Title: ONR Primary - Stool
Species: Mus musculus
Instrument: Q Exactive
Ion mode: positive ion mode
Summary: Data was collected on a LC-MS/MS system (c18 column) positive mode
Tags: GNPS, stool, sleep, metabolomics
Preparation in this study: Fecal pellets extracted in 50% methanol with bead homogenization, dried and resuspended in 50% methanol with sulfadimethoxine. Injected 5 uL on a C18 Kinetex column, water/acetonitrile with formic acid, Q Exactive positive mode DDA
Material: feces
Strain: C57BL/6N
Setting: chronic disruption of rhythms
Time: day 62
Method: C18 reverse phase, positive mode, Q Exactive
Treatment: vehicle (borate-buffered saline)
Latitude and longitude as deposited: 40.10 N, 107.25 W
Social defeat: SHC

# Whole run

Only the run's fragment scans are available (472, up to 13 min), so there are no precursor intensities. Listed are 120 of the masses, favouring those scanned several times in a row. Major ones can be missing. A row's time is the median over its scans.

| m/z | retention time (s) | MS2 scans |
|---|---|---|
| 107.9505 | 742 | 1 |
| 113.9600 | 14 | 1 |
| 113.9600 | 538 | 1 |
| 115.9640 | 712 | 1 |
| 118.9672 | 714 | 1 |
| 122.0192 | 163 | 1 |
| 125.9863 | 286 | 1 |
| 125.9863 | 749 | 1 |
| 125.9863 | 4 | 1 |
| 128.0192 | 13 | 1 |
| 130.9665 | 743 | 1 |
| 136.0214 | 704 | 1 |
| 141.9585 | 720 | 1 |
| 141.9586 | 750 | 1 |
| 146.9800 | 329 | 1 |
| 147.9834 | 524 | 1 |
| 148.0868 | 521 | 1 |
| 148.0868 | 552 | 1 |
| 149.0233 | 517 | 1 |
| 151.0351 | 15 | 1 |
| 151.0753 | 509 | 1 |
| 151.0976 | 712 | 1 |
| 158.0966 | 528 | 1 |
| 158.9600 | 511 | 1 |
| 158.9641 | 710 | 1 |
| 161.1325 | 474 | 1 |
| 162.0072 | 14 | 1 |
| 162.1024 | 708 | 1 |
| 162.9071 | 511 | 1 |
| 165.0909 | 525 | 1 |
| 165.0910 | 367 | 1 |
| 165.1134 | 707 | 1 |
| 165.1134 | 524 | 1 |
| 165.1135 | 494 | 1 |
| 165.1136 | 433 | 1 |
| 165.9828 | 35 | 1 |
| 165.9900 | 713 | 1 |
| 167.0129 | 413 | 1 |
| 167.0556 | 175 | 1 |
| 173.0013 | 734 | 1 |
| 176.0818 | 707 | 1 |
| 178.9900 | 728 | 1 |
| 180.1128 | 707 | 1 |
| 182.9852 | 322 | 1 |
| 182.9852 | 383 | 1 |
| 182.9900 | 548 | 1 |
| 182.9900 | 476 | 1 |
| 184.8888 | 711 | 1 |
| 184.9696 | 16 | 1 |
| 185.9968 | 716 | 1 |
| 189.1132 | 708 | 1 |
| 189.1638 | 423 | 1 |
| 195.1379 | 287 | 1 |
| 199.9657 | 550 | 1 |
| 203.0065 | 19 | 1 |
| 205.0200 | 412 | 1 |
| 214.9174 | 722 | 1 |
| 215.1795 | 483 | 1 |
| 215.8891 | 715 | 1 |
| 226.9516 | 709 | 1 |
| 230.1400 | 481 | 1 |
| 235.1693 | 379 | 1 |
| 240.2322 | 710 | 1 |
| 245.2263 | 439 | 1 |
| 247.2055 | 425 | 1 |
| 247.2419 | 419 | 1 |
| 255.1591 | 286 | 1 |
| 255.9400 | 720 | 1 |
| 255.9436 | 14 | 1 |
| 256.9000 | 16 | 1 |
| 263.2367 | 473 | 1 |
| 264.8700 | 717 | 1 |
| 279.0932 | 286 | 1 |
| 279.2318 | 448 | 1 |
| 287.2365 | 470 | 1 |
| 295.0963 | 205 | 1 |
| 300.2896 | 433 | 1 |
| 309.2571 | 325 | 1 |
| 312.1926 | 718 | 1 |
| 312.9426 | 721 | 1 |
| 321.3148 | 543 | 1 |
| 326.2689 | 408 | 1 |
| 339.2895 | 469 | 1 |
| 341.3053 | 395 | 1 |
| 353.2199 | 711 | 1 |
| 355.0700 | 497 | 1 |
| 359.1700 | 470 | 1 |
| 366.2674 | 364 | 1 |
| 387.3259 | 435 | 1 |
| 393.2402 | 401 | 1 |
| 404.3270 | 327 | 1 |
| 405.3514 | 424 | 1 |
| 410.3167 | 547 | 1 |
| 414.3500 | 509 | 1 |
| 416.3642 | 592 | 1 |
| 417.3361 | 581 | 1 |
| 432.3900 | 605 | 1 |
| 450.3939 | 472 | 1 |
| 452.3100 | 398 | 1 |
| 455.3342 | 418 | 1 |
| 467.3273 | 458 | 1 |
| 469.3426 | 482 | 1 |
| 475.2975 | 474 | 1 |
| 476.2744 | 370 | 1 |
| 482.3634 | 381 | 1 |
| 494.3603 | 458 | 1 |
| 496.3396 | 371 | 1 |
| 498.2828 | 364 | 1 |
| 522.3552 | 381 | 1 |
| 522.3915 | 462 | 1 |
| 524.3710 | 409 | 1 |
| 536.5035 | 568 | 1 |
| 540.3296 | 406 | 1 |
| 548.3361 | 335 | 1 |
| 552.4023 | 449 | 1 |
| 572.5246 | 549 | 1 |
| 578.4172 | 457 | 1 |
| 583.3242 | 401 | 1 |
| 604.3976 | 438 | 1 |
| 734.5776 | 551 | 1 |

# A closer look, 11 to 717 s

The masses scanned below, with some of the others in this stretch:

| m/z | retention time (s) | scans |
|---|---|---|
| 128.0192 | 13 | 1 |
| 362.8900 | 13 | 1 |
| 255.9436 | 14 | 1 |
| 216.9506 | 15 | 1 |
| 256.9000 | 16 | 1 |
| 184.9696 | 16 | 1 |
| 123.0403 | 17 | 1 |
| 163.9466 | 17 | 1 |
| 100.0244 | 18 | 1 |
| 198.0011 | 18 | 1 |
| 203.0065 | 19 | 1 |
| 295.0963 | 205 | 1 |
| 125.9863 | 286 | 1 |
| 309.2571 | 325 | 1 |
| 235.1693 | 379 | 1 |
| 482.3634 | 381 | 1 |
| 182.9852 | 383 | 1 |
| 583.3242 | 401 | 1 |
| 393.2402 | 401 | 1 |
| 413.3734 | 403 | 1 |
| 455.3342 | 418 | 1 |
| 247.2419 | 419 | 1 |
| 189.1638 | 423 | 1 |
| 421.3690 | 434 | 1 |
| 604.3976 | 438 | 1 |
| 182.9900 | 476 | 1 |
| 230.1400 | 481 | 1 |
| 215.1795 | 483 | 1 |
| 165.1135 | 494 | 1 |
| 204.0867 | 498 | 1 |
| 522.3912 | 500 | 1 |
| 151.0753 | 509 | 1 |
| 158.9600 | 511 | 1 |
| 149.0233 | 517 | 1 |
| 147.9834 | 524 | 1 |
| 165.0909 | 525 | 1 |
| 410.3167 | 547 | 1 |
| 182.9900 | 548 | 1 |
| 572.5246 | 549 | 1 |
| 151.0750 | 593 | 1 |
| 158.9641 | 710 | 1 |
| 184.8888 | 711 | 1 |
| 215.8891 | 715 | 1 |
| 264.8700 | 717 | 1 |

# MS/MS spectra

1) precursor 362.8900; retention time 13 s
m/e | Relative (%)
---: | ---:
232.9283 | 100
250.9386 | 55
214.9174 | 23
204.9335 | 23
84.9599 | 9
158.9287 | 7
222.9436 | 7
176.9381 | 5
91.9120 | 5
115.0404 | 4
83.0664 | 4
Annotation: Reads as inorganic or metal-containing ion.

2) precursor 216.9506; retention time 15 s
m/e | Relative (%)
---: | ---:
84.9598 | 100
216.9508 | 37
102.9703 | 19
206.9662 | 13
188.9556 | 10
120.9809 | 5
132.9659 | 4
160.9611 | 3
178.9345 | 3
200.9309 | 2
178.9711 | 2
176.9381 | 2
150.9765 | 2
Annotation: Reads as inorganic or metal-containing ion.

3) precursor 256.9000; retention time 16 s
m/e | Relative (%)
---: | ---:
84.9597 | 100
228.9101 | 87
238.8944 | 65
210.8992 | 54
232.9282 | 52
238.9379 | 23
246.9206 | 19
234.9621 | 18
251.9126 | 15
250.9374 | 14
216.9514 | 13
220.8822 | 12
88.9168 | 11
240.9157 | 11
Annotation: Reads as inorganic or metal-containing ion.

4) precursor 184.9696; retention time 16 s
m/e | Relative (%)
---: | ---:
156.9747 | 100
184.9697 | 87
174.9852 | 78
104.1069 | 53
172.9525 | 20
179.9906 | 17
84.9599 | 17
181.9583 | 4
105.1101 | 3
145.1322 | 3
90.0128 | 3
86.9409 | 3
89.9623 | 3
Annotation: Reads as inorganic or metal-containing ion.

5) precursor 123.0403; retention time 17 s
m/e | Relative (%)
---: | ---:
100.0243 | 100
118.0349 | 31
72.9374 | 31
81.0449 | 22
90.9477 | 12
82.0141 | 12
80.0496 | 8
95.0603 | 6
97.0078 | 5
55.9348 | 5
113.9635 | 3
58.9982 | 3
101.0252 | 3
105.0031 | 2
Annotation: Likely magnesium adduct ion: MgC4H7N2O+. A better scan would help confirm this.

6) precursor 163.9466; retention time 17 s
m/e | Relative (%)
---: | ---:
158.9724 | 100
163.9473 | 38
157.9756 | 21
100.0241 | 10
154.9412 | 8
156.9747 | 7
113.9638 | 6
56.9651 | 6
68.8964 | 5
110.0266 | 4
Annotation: Reads as inorganic or metal-containing ion.

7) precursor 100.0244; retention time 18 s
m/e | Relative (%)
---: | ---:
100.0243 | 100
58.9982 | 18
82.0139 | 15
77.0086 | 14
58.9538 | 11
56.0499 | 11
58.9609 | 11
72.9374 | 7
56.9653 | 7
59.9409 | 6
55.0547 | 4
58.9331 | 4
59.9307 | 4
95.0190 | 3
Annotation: Likely magnesium adduct ion: MgC2H6NO2+.

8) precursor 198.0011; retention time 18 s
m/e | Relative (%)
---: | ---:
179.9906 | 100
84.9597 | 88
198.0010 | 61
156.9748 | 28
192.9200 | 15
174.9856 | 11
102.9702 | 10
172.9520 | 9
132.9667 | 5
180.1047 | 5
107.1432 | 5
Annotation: Reads as inorganic or metal-containing ion.

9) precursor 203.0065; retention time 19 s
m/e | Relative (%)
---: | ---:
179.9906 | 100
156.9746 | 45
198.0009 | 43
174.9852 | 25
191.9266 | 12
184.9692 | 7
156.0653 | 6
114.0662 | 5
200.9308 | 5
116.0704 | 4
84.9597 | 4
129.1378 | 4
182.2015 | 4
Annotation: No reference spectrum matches. No confident formula.

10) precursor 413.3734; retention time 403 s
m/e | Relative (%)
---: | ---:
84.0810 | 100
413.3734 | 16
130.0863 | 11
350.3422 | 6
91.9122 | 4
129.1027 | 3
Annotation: [M+H]+ of C24H48N2O3; probably Lys-C18:0, CCCCCCCCCCCCCCCCCC(=O)NC(CCCCN)C(=O)O or a near isomer. Likely class: Carboxylic acids and derivatives.
Candidates for C24H48N2O3 [M+H]+, with the chance of each: Lys-C18:0, CCCCCCCCCCCCCCCCCC(=O)NC(CCCCN)C(=O)O: 0.38; 2-amino-6-(octadecanoylamino)hexanoic acid, CCCCCCCCCCCCCCCCCC(=O)NCCCCC(N)C(=O)O: 0.20; other: 0.42
Peak assignments: m/z 84.0810 C5H10N+; m/z 130.0863 C6H12NO2+; m/z 350.3422 C23H44NO+ loss of CH5NO2; m/z 413.3734 C24H49N2O3+ precursor

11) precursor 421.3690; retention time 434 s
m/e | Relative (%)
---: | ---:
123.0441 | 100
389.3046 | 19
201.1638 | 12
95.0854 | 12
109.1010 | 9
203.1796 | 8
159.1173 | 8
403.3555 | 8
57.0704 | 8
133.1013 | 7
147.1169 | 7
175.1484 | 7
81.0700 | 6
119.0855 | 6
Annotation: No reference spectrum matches. No confident formula. Fragments with one fitting formula: 159.1173 C12H15+, 147.1169 C11H15+, 133.1013 C10H13+, 123.0441 C7H7O2+, 119.0855 C9H11+, 109.1010 C8H13+, 95.0854 C7H11+, 81.0700 C6H9+, 57.0704 C4H9+.

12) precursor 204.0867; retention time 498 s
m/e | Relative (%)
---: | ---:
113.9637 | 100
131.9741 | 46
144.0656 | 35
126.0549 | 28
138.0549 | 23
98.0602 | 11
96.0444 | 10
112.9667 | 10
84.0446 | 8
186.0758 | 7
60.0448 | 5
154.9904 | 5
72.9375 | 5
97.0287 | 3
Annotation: [M+H-H2O]+ of C8H15NO6; best candidate, uncertain: N-acetylglucosamine, CC(=O)NC1C(O)OC(CO)C(O)C1O. Much of the strong signal is not assigned to this ion.

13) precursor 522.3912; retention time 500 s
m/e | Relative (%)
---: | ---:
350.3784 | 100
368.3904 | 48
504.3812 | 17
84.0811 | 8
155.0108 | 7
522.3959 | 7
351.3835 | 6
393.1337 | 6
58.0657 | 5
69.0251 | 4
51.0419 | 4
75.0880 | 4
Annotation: Tentatively the lipid LPE O-22:1 (C27H56NO6P, [M+H]+).
Peak assignments: m/z 58.0657 C3H8N+; m/z 84.0811 C5H10N+; m/z 155.0108 C3H8O5P+; m/z 350.3784 C24H48N+; m/z 504.3812 C27H55NO5P+ loss of H2O; m/z 522.3959 C27H57NO6P+ precursor

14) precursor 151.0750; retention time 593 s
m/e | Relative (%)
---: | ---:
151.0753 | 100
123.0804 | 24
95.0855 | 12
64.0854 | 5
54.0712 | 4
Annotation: Likely formula C9H10O2 ([M+H]+, ion C9H11O2+).
Candidates for C9H10O2 [M+H]+, with the chance of each: 3-ethenyl-5-propylidenefuran-2-one, C=CC1=CC(=CCC)OC1=O: 0.22; 2-Ethyl-4-(2-furanyl)-2-propenal, CCC(C=O)=Cc1ccco1: 0.07; spiro[4.4]non-2-ene-1,4-dione, O=C1C=CC(=O)C12CCCC2: 0.05; other: 0.66
Peak assignments: m/z 95.0855 C7H11+ loss of C2O2; m/z 123.0804 C8H11O+ loss of CO; m/z 151.0753 C9H11O2+ precursor

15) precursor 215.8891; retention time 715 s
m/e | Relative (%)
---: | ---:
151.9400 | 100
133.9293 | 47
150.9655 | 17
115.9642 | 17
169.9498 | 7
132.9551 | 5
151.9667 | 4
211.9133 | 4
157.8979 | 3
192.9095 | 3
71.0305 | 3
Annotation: Reads as inorganic or metal-containing ion.

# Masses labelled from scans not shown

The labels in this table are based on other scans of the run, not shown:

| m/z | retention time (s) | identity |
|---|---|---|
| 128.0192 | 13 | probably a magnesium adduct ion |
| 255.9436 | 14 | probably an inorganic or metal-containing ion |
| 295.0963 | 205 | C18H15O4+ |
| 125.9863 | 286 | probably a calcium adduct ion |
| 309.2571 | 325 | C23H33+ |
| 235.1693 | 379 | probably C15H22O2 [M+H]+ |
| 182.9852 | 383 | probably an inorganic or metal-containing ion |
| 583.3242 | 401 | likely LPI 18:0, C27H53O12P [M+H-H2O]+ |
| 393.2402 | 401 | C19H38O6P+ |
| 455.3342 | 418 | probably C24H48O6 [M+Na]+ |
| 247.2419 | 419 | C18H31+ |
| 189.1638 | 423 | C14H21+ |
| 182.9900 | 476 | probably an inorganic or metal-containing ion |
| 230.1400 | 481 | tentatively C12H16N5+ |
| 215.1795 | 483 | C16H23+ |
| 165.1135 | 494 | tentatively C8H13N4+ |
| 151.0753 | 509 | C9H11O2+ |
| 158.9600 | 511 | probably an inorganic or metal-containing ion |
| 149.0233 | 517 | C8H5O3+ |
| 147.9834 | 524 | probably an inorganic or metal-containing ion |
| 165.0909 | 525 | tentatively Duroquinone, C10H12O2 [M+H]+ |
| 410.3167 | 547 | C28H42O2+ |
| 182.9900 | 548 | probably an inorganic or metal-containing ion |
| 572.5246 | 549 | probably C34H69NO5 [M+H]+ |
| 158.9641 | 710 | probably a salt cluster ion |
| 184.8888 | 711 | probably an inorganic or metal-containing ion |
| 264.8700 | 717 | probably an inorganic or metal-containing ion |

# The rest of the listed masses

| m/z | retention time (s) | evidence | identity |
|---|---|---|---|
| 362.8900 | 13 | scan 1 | probably an inorganic or metal-containing ion |
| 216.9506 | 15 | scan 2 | probably an inorganic or metal-containing ion |
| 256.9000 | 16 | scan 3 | probably an inorganic or metal-containing ion |
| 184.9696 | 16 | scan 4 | probably an inorganic or metal-containing ion |
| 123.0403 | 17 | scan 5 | probably a magnesium adduct ion |
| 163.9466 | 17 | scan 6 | probably an inorganic or metal-containing ion |
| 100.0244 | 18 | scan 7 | probably a magnesium adduct ion |
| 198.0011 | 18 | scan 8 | probably an inorganic or metal-containing ion |
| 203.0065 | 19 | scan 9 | unknown |
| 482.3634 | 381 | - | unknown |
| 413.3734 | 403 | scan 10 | likely Lys-C18:0 or an isomer, C24H48N2O3 [M+H]+ |
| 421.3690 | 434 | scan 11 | unknown |
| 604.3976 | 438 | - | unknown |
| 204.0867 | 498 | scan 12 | tentatively N-acetylglucosamine, C8H15NO6 [M+H-H2O]+ (the spectrum may be mixed) |
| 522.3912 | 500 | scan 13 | tentatively LPE O-22:1, C27H56NO6P [M+H]+ |
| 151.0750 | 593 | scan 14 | probably C9H10O2 [M+H]+ |
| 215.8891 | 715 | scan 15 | probably an inorganic or metal-containing ion |